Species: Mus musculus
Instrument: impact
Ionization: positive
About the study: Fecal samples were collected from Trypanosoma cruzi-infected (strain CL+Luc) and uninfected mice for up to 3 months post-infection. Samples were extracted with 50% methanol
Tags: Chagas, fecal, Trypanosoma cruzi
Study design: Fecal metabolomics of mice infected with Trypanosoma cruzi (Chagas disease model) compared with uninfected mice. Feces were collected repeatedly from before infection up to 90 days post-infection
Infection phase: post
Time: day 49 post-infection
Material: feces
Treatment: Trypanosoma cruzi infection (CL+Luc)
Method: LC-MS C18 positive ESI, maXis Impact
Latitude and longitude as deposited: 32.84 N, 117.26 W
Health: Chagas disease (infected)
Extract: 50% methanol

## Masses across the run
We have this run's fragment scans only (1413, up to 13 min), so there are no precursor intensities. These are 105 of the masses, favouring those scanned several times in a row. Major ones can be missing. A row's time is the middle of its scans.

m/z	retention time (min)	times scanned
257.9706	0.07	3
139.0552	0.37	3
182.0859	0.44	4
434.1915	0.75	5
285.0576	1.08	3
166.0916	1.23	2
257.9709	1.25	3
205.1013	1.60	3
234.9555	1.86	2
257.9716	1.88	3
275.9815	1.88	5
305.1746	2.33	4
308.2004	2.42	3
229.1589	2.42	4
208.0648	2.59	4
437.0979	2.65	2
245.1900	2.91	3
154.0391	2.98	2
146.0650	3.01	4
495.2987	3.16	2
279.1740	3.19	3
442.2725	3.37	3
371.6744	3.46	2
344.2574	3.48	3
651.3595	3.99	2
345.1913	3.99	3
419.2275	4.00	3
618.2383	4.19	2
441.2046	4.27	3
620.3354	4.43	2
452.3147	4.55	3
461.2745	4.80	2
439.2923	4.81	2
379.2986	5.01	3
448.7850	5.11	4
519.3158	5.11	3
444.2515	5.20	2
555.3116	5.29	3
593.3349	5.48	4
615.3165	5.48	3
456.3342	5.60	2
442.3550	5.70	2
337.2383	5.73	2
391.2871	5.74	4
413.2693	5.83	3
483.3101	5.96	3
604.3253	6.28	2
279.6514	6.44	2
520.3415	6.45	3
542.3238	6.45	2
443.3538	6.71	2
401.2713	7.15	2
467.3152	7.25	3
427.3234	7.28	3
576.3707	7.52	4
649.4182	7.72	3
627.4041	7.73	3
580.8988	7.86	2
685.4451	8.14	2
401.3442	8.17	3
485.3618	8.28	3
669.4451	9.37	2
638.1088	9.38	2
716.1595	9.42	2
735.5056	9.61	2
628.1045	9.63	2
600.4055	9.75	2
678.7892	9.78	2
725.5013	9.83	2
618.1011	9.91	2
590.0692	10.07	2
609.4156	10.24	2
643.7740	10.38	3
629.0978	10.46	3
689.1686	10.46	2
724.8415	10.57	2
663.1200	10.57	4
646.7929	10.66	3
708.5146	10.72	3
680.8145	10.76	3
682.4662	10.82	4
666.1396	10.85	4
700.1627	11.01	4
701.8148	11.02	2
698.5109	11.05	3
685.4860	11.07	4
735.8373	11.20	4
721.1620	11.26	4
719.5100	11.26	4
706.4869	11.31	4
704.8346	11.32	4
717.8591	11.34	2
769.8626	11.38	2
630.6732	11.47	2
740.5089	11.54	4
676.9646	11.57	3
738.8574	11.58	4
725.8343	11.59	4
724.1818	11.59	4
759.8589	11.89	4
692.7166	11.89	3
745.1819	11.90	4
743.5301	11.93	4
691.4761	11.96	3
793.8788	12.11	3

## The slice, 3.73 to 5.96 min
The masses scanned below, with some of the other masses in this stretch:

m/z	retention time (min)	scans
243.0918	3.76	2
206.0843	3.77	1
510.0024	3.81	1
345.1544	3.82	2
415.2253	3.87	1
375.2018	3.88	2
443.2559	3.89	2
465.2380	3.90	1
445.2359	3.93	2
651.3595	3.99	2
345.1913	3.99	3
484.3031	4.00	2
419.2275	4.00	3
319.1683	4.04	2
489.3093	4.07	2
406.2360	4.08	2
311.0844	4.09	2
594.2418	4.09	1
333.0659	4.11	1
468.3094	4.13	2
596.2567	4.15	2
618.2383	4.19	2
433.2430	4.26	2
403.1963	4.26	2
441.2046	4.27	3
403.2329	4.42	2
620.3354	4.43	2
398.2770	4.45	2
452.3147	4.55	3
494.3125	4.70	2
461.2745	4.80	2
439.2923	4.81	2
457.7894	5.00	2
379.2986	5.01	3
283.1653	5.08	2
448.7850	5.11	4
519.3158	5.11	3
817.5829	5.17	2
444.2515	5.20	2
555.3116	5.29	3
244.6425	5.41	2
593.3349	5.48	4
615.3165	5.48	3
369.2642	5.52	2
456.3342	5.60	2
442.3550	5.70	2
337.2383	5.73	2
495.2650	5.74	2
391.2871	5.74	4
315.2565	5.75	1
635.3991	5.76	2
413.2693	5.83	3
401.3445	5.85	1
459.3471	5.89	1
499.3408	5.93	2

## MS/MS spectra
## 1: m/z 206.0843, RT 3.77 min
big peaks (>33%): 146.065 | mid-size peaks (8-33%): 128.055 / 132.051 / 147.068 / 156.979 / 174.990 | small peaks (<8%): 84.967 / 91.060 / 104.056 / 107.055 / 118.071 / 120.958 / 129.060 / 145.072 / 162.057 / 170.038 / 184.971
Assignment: Best ion formula, uncertain: C11H12NO3+. Much of the strong signal is not assigned to this ion.

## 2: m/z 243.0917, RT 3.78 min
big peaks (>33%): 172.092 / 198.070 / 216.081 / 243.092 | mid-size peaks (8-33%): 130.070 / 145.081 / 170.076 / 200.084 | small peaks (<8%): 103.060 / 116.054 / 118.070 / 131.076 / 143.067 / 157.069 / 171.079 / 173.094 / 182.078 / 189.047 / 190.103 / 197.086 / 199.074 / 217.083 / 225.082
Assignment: Losses from the precursor: HCN to 216.081, CH3NO to 198.070. Likely lumichrome, Cc1cc2nc3[nH]c(=O)[nH]c(=O)c3nc2cc1C (C12H10N4O2, [M+H]+). Much of the strong signal is not assigned to this ion.

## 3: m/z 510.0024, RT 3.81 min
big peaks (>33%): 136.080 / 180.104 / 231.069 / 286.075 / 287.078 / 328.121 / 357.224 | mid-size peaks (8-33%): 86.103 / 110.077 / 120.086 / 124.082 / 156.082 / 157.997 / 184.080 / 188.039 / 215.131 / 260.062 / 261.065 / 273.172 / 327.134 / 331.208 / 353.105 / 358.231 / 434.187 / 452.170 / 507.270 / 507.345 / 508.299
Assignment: Small ions: 156.082 C11H10N+.

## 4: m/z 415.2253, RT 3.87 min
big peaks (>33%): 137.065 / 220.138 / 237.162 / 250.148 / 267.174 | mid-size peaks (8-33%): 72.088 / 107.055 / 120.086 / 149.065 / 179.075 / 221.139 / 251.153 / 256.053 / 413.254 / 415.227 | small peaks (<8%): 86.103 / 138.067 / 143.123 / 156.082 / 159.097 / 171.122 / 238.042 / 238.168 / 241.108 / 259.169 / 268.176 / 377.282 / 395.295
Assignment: Ion C23H31N2O5+, likely [M+H]+ of C23H30N2O5; structure open. Much of the strong signal is not assigned to this ion.

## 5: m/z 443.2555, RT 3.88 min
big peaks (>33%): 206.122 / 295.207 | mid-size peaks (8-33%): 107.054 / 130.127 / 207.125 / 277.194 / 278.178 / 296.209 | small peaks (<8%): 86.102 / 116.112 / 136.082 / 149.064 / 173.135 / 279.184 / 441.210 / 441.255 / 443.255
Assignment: Best ion formula, uncertain: C25H35N2O5+. A better scan would help confirm this. Much of the strong signal is not assigned to this ion.

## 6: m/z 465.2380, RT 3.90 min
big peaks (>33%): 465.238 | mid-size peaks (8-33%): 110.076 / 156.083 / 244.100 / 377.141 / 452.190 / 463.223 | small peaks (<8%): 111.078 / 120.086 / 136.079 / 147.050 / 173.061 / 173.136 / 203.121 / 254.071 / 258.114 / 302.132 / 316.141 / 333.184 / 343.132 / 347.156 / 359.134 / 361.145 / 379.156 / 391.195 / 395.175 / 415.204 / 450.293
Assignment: Ion C25H34N2NaO5+, likely [M+Na]+ of C25H34N2O5; structure open. Another ion of the same compound would help confirm this.

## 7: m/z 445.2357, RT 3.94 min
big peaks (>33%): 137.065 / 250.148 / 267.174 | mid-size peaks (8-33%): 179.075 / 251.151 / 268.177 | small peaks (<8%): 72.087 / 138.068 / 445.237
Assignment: Tentatively JBIR-94, COc1cc(CCC(=O)NCCCCNC(=O)CCc2ccc(O)c(OC)c2)ccc1O (C24H32N2O6, [M+H]+). Likely class: Phenols.
Chance of each structure for C24H32N2O6 [M+H]+:
- JBIR-94, COc1cc(CCC(=O)NCCCCNC(=O)CCc2ccc(O)c(OC)c2)ccc1O 67%
- none of these 33%

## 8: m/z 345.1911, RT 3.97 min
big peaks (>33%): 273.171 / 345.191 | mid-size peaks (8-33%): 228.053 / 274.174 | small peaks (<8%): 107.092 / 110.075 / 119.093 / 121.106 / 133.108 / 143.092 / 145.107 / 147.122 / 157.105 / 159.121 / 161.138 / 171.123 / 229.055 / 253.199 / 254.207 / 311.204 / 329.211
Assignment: Best ion formula, uncertain: C21H29O2S+. A better scan would help confirm this.
Chance of each structure for C21H28O2S [M+H]+:
- CC(=O)C1CCC2C3CC4SCC5(CCC(=O)C=C45)C3CCC12C 25%
- CC(=O)C1CCC2C3CC4=C5CC(=O)CCC5(CS4)C3CCC12C 5%
- none of these 70%

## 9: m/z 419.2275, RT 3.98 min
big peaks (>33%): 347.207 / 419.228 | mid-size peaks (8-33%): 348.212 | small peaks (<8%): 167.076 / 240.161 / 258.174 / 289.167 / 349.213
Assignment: Ion C18H36NaO9+, likely [M+Na]+ of C18H36O9; structure open.
Chance of each structure for C18H36O9 [M+Na]+:
- CCCOCCOCCOCCOCCOCCOCCOCCC(=O)O 6%
- O=C(O)CCOCCCOCCCOCCCOCCCOCC(O)CO (in silico) 4%
- CC(C)OCCOCCOCCOCCOCCOCCOCCC(=O)O 4%
- COCCOCCOCCOCCOCCCOCCCOCCC(=O)O (in silico) 3%
- none of these 83%

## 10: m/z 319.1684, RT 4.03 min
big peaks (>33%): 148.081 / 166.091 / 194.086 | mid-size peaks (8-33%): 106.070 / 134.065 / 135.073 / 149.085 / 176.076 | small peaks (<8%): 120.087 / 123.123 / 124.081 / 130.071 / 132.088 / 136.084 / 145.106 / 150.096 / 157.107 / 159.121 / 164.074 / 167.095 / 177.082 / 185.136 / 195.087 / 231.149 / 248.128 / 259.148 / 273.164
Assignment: Composition C17H23N2O4+; not identified further. A better scan would help confirm this. Much of the strong signal is not assigned to this ion.

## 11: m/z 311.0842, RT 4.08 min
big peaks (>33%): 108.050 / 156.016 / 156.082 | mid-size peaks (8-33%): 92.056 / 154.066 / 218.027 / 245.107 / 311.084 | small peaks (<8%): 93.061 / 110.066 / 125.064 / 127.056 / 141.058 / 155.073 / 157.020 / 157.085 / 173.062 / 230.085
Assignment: Likely Sulfadimethoxine, COc1cc(NS(=O)(=O)c2ccc(N)cc2)nc(OC)n1 or a close isomer (C12H14N4O4S, [M+H]+).
Chance of each structure for C12H14N4O4S [M+H]+:
- Sulfadimethoxine, COc1cc(NS(=O)(=O)c2ccc(N)cc2)nc(OC)n1 36%
- Sulfadoxine, COc1ncnc(NS(=O)(=O)c2ccc(N)cc2)c1OC 11%
- sulphamoprine, COc1cc(OC)nc(NS(=O)(=O)c2ccc(N)cc2)n1 4%
- none of these 49%

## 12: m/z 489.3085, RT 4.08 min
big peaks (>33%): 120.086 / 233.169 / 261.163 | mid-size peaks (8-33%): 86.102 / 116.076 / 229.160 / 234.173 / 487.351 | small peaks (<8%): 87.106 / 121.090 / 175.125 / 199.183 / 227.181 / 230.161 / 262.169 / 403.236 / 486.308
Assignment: Ion C26H41N4O5+, likely [M+H]+ of C26H40N4O5; structure open. Much of the strong signal is not assigned to this ion.

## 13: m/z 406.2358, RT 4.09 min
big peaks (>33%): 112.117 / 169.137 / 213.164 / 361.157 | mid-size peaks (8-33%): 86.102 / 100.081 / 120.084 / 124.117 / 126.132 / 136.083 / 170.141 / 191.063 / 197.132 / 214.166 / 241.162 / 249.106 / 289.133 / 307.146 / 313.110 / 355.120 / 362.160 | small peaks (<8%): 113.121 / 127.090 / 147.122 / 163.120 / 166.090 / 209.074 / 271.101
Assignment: Best ion formula, uncertain: C21H32N3O5+. A better scan would help confirm this. Much of the strong signal is not assigned to this ion.

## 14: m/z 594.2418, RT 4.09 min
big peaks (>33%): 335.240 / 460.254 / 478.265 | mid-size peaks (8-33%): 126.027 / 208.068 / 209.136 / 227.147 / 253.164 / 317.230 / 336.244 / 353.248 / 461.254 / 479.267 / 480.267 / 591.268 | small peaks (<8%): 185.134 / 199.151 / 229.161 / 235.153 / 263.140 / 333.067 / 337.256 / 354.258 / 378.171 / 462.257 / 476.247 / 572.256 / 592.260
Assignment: Ion C26H44NO10S2+, likely [M+H]+ of C26H43NO10S2; structure open.
Chance of each structure for C26H43NO10S2 [M+H]+:
- CC(CCC(=O)NCCS(=O)(=O)O)C1CCC2C3C(=O)CC4CC(OS(=O)(=O)O)CCC4(C)C3CC(O)C12C (in silico) 4%
- CC(CCC(=O)NCCS(=O)(=O)O)C1CCC2C3C(OS(=O)(=O)O)CC4CC(=O)CCC4(C)C3CC(O)C12C (in silico) 3%
- CC(CCC(=O)NCCS(=O)(=O)O)C1CCC2C3C(O)CC4CC(=O)CCC4(C)C3CC(OS(=O)(=O)O)C12C (in silico) 3%
- none of these 90%

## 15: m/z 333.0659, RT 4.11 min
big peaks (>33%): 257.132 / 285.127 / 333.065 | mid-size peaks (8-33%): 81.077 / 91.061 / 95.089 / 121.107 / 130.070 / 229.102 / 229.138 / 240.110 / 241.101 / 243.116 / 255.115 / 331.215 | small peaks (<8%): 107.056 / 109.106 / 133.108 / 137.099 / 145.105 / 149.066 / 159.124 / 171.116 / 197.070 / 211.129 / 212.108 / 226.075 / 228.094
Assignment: Appears at about the same time as scan 11, and together they fit one molecule, C12H14N4O4S, as [M+H]+ there and [M+Na]+ here. The ion is then C12H14N4NaO4S+.

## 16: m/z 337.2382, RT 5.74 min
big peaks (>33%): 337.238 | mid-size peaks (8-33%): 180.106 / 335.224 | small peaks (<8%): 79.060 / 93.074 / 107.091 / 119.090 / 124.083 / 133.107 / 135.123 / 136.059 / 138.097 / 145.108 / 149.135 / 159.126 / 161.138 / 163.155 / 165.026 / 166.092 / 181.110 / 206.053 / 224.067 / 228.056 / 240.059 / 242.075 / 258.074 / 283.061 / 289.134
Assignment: Best ion formula, uncertain: C20H33O4+. A better scan would help confirm this.

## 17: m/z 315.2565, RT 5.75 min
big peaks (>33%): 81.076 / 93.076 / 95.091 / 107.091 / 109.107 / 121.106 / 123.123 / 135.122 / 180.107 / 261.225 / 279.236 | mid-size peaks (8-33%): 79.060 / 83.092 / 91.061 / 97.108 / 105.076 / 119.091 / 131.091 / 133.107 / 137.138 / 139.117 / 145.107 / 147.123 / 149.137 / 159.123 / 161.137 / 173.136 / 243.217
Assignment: Losses from the precursor: 2 H2O to 279.236, 3 H2O to 261.225. Composition C18H35O4+; not identified further. Another ion of the same compound would help confirm this. Much of the strong signal is not assigned to this ion.

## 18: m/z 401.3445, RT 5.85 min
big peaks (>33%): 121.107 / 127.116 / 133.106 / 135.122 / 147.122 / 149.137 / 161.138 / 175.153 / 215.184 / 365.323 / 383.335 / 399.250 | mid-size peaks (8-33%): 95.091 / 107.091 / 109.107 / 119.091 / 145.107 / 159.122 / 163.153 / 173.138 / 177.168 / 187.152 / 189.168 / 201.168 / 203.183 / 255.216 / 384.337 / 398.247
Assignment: Losses from the precursor: H2O to 383.335, 2 H2O to 365.323. Composition C27H45O2+; not identified further. Much of the strong signal is not assigned to this ion.

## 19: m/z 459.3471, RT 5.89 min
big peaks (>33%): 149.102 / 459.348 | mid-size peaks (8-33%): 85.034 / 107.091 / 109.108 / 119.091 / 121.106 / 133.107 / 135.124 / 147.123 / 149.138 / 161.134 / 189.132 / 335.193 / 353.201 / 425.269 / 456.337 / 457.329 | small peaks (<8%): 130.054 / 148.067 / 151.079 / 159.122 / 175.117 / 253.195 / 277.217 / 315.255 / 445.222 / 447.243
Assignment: Best ion formula, uncertain: C29H47O4+. A better scan would help confirm this.

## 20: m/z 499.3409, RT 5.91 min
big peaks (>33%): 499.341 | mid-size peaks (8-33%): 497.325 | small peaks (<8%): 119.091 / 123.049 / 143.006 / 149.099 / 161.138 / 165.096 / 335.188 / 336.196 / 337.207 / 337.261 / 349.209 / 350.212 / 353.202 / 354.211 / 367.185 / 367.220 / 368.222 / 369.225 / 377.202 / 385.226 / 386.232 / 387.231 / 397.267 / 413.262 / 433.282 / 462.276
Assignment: Best ion formula, uncertain: C29H48NaO5+. A better scan would help confirm this.

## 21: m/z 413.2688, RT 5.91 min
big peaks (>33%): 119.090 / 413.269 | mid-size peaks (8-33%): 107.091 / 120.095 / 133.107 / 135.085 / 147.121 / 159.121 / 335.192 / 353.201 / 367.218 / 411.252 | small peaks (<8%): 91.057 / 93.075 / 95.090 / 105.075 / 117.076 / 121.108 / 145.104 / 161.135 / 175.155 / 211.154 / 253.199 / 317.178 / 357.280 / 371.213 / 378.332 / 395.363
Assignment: Ion C24H38NaO4+, likely [M+Na]+ of C24H38O4; structure open. Much of the strong signal is not assigned to this ion.

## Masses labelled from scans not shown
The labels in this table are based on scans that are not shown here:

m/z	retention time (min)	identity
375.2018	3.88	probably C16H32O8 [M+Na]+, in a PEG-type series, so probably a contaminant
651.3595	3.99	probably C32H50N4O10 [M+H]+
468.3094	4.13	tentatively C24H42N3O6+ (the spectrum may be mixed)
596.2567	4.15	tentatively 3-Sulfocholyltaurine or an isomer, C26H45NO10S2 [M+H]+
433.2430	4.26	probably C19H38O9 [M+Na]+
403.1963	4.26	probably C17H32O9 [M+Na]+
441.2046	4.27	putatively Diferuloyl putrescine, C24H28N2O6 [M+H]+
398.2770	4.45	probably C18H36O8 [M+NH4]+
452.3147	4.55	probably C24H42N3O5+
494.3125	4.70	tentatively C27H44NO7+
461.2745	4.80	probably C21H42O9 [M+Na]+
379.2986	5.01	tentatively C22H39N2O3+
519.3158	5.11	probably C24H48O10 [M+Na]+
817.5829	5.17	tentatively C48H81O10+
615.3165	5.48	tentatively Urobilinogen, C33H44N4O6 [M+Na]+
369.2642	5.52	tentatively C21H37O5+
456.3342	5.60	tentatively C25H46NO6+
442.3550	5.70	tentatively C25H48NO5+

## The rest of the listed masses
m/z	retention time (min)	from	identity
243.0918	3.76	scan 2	likely lumichrome, C12H10N4O2 [M+H]+ (the spectrum may be mixed)
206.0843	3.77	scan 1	tentatively C11H12NO3+ (the spectrum may be mixed)
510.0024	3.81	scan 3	not assigned
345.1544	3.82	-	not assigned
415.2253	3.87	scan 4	probably C23H30N2O5 [M+H]+ (the spectrum may be mixed)
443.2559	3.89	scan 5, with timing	probably [M+H]+ of the molecule that gives 465.2380 (C25H34N2O5)
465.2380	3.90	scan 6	probably C25H34N2O5 [M+Na]+
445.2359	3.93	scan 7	tentatively JBIR-94, C24H32N2O6 [M+H]+
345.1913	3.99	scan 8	tentatively C21H29O2S+
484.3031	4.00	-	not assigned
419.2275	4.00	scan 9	probably C18H36O9 [M+Na]+, in a PEG-type series, so probably a contaminant
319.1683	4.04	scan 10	probably C17H23N2O4+ (the spectrum may be mixed)
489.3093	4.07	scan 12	probably C26H40N4O5 [M+H]+ (the spectrum may be mixed)
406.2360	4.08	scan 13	tentatively C21H32N3O5+ (the spectrum may be mixed)
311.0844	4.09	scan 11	likely Sulfadimethoxine or an isomer, C12H14N4O4S [M+H]+, often an added standard
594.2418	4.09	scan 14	probably C26H43NO10S2 [M+H]+
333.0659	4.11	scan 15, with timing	probably [M+Na]+ of the molecule that gives 311.0844 (likely Sulfadimethoxine or an isomer), often an added standard
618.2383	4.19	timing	probably [M+Na]+ of the molecule that gives 596.2567 (tentatively 3-Sulfocholyltaurine or an isomer)
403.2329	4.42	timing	probably [M+Na]+ of the molecule that gives 398.2770 (C18H36O8)
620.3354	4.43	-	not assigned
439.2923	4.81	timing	probably [M+H]+ of the molecule that gives 461.2745 (C21H42O9)
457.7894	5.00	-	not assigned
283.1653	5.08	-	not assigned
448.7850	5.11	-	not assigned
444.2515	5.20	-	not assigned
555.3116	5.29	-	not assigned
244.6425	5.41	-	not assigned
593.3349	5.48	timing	probably [M+H]+ of the molecule that gives 615.3165 (tentatively Urobilinogen)
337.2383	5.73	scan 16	tentatively C20H33O4+
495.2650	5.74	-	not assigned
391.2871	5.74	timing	probably [M+H]+ of the molecule that gives 413.2693 (C24H38O4)
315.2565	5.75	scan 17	probably C18H35O4+ (the spectrum may be mixed)
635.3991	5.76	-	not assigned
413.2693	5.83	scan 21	probably C24H38O4 [M+Na]+ (the spectrum may be mixed)
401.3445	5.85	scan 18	probably C27H45O2+ (the spectrum may be mixed)
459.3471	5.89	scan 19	tentatively C29H47O4+
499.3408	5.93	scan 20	tentatively C29H48NaO5+

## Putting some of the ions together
- At 3.90 min, 2 masses probably come from one molecule, C25H34N2O5: 465.2380 [M+Na]+ and 443.2559 [M+H]+.
- At 4.09 min, 2 masses probably come from one molecule, likely Sulfadimethoxine or an isomer (C12H14N4O4S), often an added standard: 311.0844 [M+H]+ and 333.0659 [M+Na]+.
- At 4.15 min, 2 masses probably come from one molecule, tentatively 3-Sulfocholyltaurine or an isomer (C26H45NO10S2): 596.2567 [M+H]+ and 618.2383 [M+Na]+.
- At 4.45 min, 2 masses probably come from one molecule, C18H36O8: 398.2770 [M+NH4]+ and 403.2329 [M+Na]+.
- At 4.80 min, 2 masses probably come from one molecule, C21H42O9: 461.2745 [M+Na]+ and 439.2923 [M+H]+.
- At 5.48 min, 2 masses probably come from one molecule, tentatively Urobilinogen (C33H44N4O6): 615.3165 [M+Na]+ and 593.3349 [M+H]+.
- At 5.83 min, 2 masses probably come from one molecule, C24H38O4: 413.2693 [M+Na]+ and 391.2871 [M+H]+.